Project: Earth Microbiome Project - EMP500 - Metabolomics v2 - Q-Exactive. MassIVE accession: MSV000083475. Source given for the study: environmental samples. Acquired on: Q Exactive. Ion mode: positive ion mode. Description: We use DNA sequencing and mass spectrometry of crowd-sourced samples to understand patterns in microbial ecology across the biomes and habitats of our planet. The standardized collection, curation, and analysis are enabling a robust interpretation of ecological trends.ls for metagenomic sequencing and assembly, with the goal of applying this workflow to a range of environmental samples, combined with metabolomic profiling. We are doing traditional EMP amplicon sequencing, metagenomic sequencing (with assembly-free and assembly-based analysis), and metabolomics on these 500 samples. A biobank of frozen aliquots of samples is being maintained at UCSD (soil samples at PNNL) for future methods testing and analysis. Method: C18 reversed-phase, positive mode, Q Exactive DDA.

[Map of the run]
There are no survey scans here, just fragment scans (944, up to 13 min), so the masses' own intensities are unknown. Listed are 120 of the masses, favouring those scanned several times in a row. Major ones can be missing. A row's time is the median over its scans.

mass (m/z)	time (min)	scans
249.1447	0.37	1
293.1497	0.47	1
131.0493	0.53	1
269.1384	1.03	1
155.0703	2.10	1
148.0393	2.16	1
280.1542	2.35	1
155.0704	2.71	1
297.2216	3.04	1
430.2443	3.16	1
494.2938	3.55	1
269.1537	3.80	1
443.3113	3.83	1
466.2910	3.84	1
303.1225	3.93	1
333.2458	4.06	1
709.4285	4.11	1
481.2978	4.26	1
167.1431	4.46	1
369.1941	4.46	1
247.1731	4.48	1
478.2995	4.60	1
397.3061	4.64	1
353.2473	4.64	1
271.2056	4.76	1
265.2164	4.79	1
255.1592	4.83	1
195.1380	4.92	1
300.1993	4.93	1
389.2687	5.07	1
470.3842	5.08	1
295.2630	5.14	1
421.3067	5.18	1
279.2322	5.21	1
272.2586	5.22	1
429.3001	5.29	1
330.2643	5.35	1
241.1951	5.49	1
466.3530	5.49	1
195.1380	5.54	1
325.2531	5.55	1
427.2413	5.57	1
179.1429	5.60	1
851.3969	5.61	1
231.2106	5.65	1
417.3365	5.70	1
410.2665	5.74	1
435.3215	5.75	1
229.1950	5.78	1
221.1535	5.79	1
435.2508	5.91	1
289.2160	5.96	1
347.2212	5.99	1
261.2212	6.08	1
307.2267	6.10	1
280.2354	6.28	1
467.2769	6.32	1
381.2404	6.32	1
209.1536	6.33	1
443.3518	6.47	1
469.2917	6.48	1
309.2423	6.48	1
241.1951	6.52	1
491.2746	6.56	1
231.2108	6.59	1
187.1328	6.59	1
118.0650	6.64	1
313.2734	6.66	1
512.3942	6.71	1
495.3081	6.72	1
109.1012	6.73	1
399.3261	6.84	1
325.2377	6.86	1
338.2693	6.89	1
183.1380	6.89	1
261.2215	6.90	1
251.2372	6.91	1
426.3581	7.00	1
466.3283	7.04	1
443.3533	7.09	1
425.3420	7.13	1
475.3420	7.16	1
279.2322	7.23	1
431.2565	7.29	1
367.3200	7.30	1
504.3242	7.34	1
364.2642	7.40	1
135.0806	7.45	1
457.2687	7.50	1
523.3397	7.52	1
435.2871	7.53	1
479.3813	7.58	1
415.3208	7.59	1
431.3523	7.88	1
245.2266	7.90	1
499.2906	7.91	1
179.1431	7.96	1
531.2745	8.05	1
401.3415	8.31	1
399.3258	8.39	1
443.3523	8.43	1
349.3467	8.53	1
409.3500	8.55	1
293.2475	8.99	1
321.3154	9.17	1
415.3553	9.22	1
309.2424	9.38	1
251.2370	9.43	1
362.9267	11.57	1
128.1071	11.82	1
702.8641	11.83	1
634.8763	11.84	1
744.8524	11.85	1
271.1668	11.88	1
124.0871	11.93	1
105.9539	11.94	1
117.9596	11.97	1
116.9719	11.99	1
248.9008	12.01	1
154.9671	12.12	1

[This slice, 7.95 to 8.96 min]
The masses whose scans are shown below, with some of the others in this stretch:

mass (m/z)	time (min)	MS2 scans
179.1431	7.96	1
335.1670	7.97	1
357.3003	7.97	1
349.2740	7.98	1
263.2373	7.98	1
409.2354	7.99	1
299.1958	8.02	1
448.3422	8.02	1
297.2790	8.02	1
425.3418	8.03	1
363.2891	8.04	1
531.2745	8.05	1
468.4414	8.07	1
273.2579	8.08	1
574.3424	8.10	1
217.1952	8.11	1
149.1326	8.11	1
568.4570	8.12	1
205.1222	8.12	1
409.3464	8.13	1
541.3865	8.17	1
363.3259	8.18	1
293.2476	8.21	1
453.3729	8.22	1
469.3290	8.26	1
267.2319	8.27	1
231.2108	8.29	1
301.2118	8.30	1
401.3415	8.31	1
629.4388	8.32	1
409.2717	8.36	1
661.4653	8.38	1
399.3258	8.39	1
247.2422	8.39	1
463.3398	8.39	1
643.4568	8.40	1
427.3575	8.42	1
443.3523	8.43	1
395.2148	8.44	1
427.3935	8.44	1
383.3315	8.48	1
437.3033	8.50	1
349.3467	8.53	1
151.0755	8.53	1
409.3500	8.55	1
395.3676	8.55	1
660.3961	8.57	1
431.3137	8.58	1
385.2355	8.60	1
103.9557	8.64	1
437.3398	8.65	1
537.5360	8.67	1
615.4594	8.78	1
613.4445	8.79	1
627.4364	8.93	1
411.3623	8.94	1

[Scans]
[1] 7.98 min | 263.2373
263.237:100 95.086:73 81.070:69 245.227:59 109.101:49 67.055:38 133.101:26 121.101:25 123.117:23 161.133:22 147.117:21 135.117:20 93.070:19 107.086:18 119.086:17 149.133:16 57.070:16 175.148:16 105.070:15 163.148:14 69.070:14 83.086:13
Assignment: Composition C18H31O+; not identified further.
Fragment ions: m/z 57.070 C4H9+; m/z 67.055 C5H7+; m/z 69.070 C5H9+; m/z 81.070 C6H9+; m/z 83.086 C6H11+; m/z 93.070 C7H9+; m/z 95.086 C7H11+; m/z 105.070 C8H9+; m/z 107.086 C8H11+; m/z 109.101 C8H13+; m/z 119.086 C9H11+; m/z 123.117 C9H15+; m/z 133.101 C10H13+; m/z 135.117 C10H15+; m/z 147.117 C11H15+; m/z 149.133 C11H17+; m/z 161.133 C12H17+; m/z 163.148 C12H19+; m/z 175.148 C13H19+; m/z 245.227 C18H29+; m/z 263.237 precursor

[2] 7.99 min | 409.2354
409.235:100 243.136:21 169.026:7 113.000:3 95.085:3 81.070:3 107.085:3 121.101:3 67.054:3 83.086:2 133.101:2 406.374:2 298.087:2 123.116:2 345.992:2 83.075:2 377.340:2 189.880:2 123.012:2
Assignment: Tentative composition C24H34NaO4+. This scan alone may not settle the call.
Fragment ions: m/z 67.054 C5H7+; m/z 81.070 C6H9+; m/z 83.086 C6H11+; m/z 95.085 C7H11+; m/z 107.085 C8H11+; m/z 123.116 C9H15+; m/z 133.101 C10H13+; m/z 169.026 C9H6NaO2+; m/z 243.136 C14H20NaO2+; m/z 409.235 precursor

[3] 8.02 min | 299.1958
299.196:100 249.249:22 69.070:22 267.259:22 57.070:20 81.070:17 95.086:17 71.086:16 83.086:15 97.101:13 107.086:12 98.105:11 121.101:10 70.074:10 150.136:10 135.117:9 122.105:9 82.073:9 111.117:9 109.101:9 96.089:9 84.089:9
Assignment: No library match. Formula: undetermined. Low-mass fragments fit 135.117 C10H15+, 111.117 C8H15+, 109.101 C8H13+, 107.086 C8H11+, 97.101 C7H13+, 95.086 C7H11+, 83.086 C6H11+, 81.070 C6H9+, 71.086 C5H11+, 69.070 C5H9+, 57.070 C4H9+.

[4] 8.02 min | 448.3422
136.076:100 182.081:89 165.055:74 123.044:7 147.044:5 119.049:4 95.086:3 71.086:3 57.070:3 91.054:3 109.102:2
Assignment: Level 2: C27H45NO4 | [M+H]+ | C(CCCCCCCCCCCCCCC)CC(=O)NC(Cc1ccc(O)cc1)C(=O)O The spectrum does not place double bonds or branches.
Fragment ions: m/z 71.086 C5H11+; m/z 91.054 C7H7+; m/z 95.086 C7H11+; m/z 109.102 C8H13+; m/z 119.049 C8H7O+; m/z 123.044 C7H7O2+; m/z 136.076 C8H10NO+; m/z 147.044 C9H7O2+; m/z 165.055 C9H9O3+; m/z 182.081 C9H12NO3+

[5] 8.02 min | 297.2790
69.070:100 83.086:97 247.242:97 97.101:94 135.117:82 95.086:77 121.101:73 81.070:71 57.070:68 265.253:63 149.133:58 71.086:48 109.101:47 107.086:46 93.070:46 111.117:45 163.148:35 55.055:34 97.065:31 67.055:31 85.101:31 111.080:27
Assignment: Tentatively the lipid FA 18:1 methyl ester (C19H36O2, [M+H]+).
Fragment ions: m/z 55.055 C4H7+; m/z 57.070 C4H9+; m/z 67.055 C5H7+; m/z 69.070 C5H9+; m/z 71.086 C5H11+; m/z 81.070 C6H9+; m/z 83.086 C6H11+; m/z 85.101 C6H13+; m/z 93.070 C7H9+; m/z 95.086 C7H11+; m/z 97.065 C6H9O+; m/z 97.101 C7H13+; m/z 107.086 C8H11+; m/z 109.101 C8H13+; m/z 111.080 C7H11O+; m/z 111.117 C8H15+; m/z 135.117 C10H15+; m/z 149.133 C11H17+; m/z 163.148 C12H19+; m/z 247.242 C18H31+; m/z 265.253 C18H33O+

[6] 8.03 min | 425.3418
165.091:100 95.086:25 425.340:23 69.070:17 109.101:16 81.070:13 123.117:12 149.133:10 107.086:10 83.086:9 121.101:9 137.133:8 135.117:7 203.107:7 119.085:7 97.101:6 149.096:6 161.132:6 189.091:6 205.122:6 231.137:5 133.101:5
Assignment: [M+H]+ of C29H44O2; a weak lead is alpha-Tocotrienol, CC(C)=CCCC(C)=CCCC(C)=CCCC1(C)CCc2c(C)c(O)c(C)c(C)c2O1 or something close to it. Likely class: Prenol lipids.
Candidates for C29H44O2 [M+H]+, with the chance of each: alpha-Tocotrienol, CC(C)=CCCC(C)=CCCC(C)=CCCC1(C)CCc2c(C)c(O)c(C)c(C)c2O1, p=0.38; C=CC(=C(C)CCC=C(C)CCCC(C)C)C1(C)CCc2c(C)c(O)c(C)c(C)c2O1, p=0.03; something else, p=0.59
Fragment ions: m/z 69.070 C5H9+; m/z 81.070 C6H9+; m/z 83.086 C6H11+; m/z 95.086 C7H11+; m/z 97.101 C7H13+; m/z 107.086 C8H11+; m/z 109.101 C8H13+; m/z 119.085 C9H11+; m/z 123.117 C9H15+; m/z 133.101 C10H13+; m/z 135.117 C10H15+; m/z 137.133 C10H17+; m/z 149.096 C10H13O+; m/z 149.133 C11H17+; m/z 161.132 C12H17+; m/z 165.091 C10H13O2+; m/z 189.091 C12H13O2+; m/z 203.107 C13H15O2+; m/z 205.122 C13H17O2+; m/z 425.340 precursor

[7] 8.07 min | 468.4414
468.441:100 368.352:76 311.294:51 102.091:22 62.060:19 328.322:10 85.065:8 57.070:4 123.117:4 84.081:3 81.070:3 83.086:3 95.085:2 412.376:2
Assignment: [M+H]+ of C29H57NO3; probably CCCCCCCCCCCCCCCCCC(=O)OCCN1C(C)(C)CC(O)CC1(C)C or a near isomer. Likely class: Fatty Acyls.
Fragment ions: m/z 57.070 C4H9+; m/z 62.060 C2H8NO+; m/z 81.070 C6H9+; m/z 83.086 C6H11+; m/z 84.081 C5H10N+; m/z 85.065 C5H9O+; m/z 102.091 C5H12NO+; m/z 123.117 C9H15+; m/z 311.294 C20H39O2+; m/z 328.322 C20H42NO2+; m/z 368.352 C23H46NO2+; m/z 468.441 precursor

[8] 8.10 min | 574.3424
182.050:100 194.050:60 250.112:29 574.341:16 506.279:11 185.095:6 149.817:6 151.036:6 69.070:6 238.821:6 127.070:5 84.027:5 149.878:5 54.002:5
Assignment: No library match. Formula: undetermined. Mass differences fit C5H8 to 506.279. Low-mass fragments fit 69.070 C5H9+.

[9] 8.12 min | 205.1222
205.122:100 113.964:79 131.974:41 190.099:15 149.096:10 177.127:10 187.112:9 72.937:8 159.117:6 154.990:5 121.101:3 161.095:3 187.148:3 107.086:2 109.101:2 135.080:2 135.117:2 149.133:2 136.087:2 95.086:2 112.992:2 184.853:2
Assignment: Likely inorganic or metal-containing ion.

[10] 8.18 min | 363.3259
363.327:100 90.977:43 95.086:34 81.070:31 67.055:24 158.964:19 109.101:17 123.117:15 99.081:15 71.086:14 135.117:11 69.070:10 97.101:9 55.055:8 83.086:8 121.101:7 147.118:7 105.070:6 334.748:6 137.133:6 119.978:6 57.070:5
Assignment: Composition C24H43O2+; not identified further.
Fragment ions: m/z 55.055 C4H7+; m/z 57.070 C4H9+; m/z 67.055 C5H7+; m/z 69.070 C5H9+; m/z 71.086 C5H11+; m/z 81.070 C6H9+; m/z 83.086 C6H11+; m/z 95.086 C7H11+; m/z 97.101 C7H13+; m/z 99.081 C6H11O+; m/z 105.070 C8H9+; m/z 109.101 C8H13+; m/z 123.117 C9H15+; m/z 135.117 C10H15+; m/z 137.133 C10H17+; m/z 147.118 C11H15+; m/z 363.327 precursor

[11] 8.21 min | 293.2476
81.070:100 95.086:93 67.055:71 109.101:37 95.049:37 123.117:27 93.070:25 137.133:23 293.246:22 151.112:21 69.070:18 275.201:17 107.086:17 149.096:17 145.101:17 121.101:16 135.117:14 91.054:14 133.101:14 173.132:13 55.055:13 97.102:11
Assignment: Tentatively the lipid FA 18:3 methyl ester (C19H32O2, [M+H]+).
Fragment ions: m/z 55.055 C4H7+; m/z 67.055 C5H7+; m/z 69.070 C5H9+; m/z 81.070 C6H9+; m/z 91.054 C7H7+; m/z 93.070 C7H9+; m/z 95.049 C6H7O+; m/z 95.086 C7H11+; m/z 97.102 C7H13+; m/z 107.086 C8H11+; m/z 109.101 C8H13+; m/z 123.117 C9H15+; m/z 133.101 C10H13+; m/z 135.117 C10H15+; m/z 137.133 C10H17+; m/z 145.101 C11H13+; m/z 149.096 C10H13O+; m/z 151.112 C10H15O+; m/z 293.246 precursor

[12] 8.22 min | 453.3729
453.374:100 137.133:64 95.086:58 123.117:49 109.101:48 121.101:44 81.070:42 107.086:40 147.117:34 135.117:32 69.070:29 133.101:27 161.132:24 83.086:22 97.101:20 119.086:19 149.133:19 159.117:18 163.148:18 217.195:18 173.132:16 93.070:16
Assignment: Composition C31H49O2+; not identified further.
Fragment ions: m/z 69.070 C5H9+; m/z 81.070 C6H9+; m/z 83.086 C6H11+; m/z 93.070 C7H9+; m/z 95.086 C7H11+; m/z 97.101 C7H13+; m/z 107.086 C8H11+; m/z 109.101 C8H13+; m/z 119.086 C9H11+; m/z 123.117 C9H15+; m/z 133.101 C10H13+; m/z 135.117 C10H15+; m/z 137.133 C10H17+; m/z 147.117 C11H15+; m/z 149.133 C11H17+; m/z 159.117 C12H15+; m/z 161.132 C12H17+; m/z 163.148 C12H19+; m/z 173.132 C13H17+; m/z 217.195 C16H25+; m/z 453.374 precursor

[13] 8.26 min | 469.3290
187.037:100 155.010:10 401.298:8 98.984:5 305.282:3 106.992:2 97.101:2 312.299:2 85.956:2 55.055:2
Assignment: Tentative composition C28H46NaO4+. Another ion of the same compound would help confirm this.
Fragment ions: m/z 187.037 C9H8NaO3+

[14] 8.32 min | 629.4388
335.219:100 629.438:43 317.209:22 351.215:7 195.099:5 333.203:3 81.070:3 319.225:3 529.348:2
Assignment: Likely formula C36H62O7 ([M+Na]+, ion C36H62NaO7+).
Candidates for C36H62O7 [M+Na]+, with the chance of each: CCCCCC1OC1CC=CCCCCCCCC(=O)OOC(=O)CCCCCCCC1OC1CC1OC1CCCCC (in silico), p=0.09; CCCCCC1OC1CC=CCCCCCCCC(=O)OOOC(=O)CCCCCCCC=CCC1OC1CCCCC (in silico), p=0.07; something else, p=0.84
Fragment ions: m/z 195.099 C9H16NaO3+; m/z 317.209 C18H30NaO3+; m/z 335.219 C18H32NaO4+; m/z 351.215 C18H32NaO5+; m/z 629.438 precursor

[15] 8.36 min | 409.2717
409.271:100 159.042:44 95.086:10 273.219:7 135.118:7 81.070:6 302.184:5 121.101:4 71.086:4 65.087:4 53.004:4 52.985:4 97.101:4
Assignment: Tentative composition C25H38NaO3+.
Fragment ions: m/z 71.086 C5H11+; m/z 81.070 C6H9+; m/z 95.086 C7H11+; m/z 97.101 C7H13+; m/z 135.118 C10H15+; m/z 159.042 C8H8NaO2+; m/z 273.219 C17H30NaO+; m/z 409.271 precursor

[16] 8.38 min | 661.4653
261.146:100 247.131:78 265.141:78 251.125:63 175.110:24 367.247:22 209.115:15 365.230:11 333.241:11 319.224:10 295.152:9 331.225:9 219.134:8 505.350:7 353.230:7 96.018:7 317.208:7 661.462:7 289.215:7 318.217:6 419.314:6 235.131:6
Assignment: Tentative composition C37H66NaO8+.
Fragment ions: m/z 175.110 C10H16NaO+; m/z 209.115 C10H18NaO3+; m/z 235.131 C12H20NaO3+; m/z 247.131 C13H20NaO3+; m/z 251.125 C12H20NaO4+; m/z 261.146 C14H22NaO3+; m/z 265.141 C13H22NaO4+; m/z 289.215 C17H30NaO2+; m/z 295.152 C14H24NaO5+; m/z 317.208 C18H30NaO3+; m/z 319.224 C18H32NaO3+; m/z 331.225 C19H32NaO3+; m/z 333.241 C19H34NaO3+; m/z 353.230 C18H34NaO5+; m/z 365.230 C19H34NaO5+; m/z 367.247 C21H35O5+; m/z 505.350 C28H50NaO6+; m/z 661.462 precursor

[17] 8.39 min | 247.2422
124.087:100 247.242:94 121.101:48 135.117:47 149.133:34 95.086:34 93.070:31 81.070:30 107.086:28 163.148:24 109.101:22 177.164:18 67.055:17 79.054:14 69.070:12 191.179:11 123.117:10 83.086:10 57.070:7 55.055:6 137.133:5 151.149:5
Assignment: Composition C18H31+; not identified further.
Candidates, with the chance of each: octadeca-7,9,12-trien-6-ol, CCCCCC=CCC=CC=CC(O)CCCCC as [M+H-H2O]+, p=0.16; octadeca-9,12,15-trien-8-ol, CCC=CCC=CCC=CC(O)CCCCCCC as [M+H-H2O]+, p=0.08; octadeca-3,6,9,12-tetraene, CCC=CCC=CCC=CCC=CCCCCC as [M+H]+, p=0.06; something else, p=0.70
Fragment ions: m/z 55.055 C4H7+; m/z 57.070 C4H9+; m/z 67.055 C5H7+; m/z 69.070 C5H9+; m/z 79.054 C6H7+; m/z 81.070 C6H9+; m/z 83.086 C6H11+; m/z 93.070 C7H9+; m/z 95.086 C7H11+; m/z 107.086 C8H11+; m/z 109.101 C8H13+; m/z 123.117 C9H15+; m/z 135.117 C10H15+; m/z 137.133 C10H17+; m/z 149.133 C11H17+; m/z 151.149 C11H19+; m/z 163.148 C12H19+; m/z 177.164 C13H21+; m/z 191.179 C14H23+; m/z 247.242 precursor

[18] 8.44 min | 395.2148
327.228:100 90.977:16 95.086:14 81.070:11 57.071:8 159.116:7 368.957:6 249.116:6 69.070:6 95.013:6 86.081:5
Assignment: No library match. Formula: undetermined. Low-mass fragments fit 95.086 C7H11+, 95.013 C5H3O2+, 81.070 C6H9+, 69.070 C5H9+.

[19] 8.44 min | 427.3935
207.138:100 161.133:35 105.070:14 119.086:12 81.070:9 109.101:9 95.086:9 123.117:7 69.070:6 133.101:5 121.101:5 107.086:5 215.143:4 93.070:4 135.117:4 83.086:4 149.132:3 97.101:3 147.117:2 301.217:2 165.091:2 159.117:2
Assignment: Tentative composition C30H51O+. Much of the strong signal is not assigned to this ion.

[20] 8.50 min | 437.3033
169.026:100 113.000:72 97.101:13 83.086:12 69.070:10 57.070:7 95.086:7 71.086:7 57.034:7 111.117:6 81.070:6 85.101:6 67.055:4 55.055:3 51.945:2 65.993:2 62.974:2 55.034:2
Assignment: Likely formula C22H45O6P ([M+H]+, ion C22H46O6P+).
Candidates for C22H45O6P [M+H]+, with the chance of each: CCCCCCCCC=CCCCCCCCCOCC(O)COP(=O)(O)OC (in silico), p=0.14; CCCCCCCCCCCCCCCCCC1OCC(COP(=O)(O)OC)O1 (in silico), p=0.03; something else, p=0.83
Fragment ions: m/z 57.034 C3H5O+; m/z 57.070 C4H9+; m/z 67.055 C5H7+; m/z 69.070 C5H9+; m/z 71.086 C5H11+; m/z 81.070 C6H9+; m/z 83.086 C6H11+; m/z 85.101 C6H13+; m/z 95.086 C7H11+; m/z 97.101 C7H13+; m/z 111.117 C8H15+; m/z 113.000 CH6O4P+; m/z 169.026 C4H10O5P+

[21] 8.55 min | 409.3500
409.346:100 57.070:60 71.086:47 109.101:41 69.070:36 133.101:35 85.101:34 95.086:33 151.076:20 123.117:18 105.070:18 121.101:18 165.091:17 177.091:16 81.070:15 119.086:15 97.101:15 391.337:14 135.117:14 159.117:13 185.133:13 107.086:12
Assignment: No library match. Ranked ion formulas (unconfirmed): C26H49OS+, score 0.14. Low-mass fragments fit 165.091 C10H13O2+, 159.117 C12H15+, 151.076 C9H11O2+, 135.117 C10H15+, 133.101 C10H13+, 123.117 C9H15+, 119.086 C9H11+, 109.101 C8H13+, 107.086 C8H11+, 105.070 C8H9+, 97.101 C7H13+, 95.086 C7H11+, 85.101 C6H13+, 81.070 C6H9+, 71.086 C5H11+, 69.070 C5H9+, 57.070 C4H9+.

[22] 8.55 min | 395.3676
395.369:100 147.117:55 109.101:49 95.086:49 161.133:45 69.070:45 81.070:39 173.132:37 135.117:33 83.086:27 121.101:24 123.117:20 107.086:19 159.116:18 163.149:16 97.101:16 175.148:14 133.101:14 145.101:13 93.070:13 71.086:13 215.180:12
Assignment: Likely formula C29H50O2 ([M+H-2H2O]+, ion C29H47+). Likely class: Steroids and steroid derivatives.
Fragment ions: m/z 69.070 C5H9+; m/z 71.086 C5H11+; m/z 81.070 C6H9+; m/z 83.086 C6H11+; m/z 93.070 C7H9+; m/z 95.086 C7H11+; m/z 97.101 C7H13+; m/z 107.086 C8H11+; m/z 109.101 C8H13+; m/z 123.117 C9H15+; m/z 133.101 C10H13+; m/z 135.117 C10H15+; m/z 145.101 C11H13+; m/z 147.117 C11H15+; m/z 159.116 C12H15+; m/z 161.133 C12H17+; m/z 163.149 C12H19+; m/z 173.132 C13H17+; m/z 175.148 C13H19+; m/z 215.180 C16H23+; m/z 395.369 precursor

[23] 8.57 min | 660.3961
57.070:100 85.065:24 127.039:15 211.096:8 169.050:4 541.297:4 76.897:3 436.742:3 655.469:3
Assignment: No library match. Ranked ion formulas (unconfirmed): C33H58NO12+, score 0.73. Top candidate: [M+NH4]+ of C33H54O12. Assuming C33H58NO12+: fragment formulas: 211.096 C11H15O4+, 169.050 C8H9O4+, 127.039 C6H7O3+, 85.065 C5H9O+, 57.070 C4H9+.

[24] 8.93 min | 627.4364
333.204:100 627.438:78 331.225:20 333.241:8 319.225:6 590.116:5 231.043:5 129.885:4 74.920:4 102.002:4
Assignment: Tentative composition C40H60NaO4+. Another ion of the same compound would help confirm this.
Fragment ions: m/z 319.225 C18H32NaO3+; m/z 331.225 C19H32NaO3+; m/z 333.204 C18H30NaO4+; m/z 333.241 C19H34NaO3+; m/z 627.438 precursor

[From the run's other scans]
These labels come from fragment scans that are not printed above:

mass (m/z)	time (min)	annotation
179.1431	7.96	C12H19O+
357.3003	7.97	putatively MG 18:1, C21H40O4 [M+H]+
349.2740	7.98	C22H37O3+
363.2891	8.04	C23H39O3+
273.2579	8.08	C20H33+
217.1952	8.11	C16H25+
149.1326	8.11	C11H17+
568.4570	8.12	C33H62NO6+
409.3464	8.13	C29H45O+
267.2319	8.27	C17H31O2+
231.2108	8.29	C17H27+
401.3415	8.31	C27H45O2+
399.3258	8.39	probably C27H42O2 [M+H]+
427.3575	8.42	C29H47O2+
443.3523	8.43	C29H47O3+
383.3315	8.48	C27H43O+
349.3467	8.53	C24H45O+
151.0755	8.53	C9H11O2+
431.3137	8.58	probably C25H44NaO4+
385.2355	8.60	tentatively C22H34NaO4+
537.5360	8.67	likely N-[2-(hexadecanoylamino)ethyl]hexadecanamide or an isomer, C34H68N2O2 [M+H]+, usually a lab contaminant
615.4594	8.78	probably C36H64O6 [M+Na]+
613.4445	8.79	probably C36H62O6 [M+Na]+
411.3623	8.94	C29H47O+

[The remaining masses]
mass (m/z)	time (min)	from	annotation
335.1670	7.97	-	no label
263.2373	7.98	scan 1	C18H31O+
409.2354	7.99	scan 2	tentatively C24H34NaO4+
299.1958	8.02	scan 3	no label
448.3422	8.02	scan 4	putatively CCCCCCCCCCCCCCCCCC(=O)NC(Cc1ccc(O)cc1)C(=O)O or an isomer, C27H45NO4 [M+H]+
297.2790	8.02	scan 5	tentatively FA 18:1 methyl ester, C19H36O2 [M+H]+
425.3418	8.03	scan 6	tentatively alpha-Tocotrienol or an isomer, C29H44O2 [M+H]+
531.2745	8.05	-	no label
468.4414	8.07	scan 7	likely CCCCCCCCCCCCCCCCCC(=O)OCCN1C(C)(C)CC(O)CC1(C)C or an isomer, C29H57NO3 [M+H]+, usually a lab contaminant
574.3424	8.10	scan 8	no label
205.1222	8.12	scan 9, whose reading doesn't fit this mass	no label
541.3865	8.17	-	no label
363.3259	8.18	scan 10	C24H43O2+
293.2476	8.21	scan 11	tentatively FA 18:3 methyl ester, C19H32O2 [M+H]+
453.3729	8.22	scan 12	C31H49O2+
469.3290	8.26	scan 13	tentatively C28H46NaO4+
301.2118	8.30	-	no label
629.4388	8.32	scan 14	probably C36H62O7 [M+Na]+
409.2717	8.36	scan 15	tentatively C25H38NaO3+
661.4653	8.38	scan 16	tentatively C37H66NaO8+
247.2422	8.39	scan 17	C18H31+
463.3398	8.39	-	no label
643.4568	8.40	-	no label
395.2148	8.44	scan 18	no label
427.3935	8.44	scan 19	tentatively C30H51O+ (the spectrum may be mixed)
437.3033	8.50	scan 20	probably C22H45O6P [M+H]+
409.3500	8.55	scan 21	no label
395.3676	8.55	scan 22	probably C29H50O2 [M+H-2H2O]+
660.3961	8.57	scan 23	no label
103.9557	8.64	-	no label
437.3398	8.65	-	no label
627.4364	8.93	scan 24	tentatively C40H60NaO4+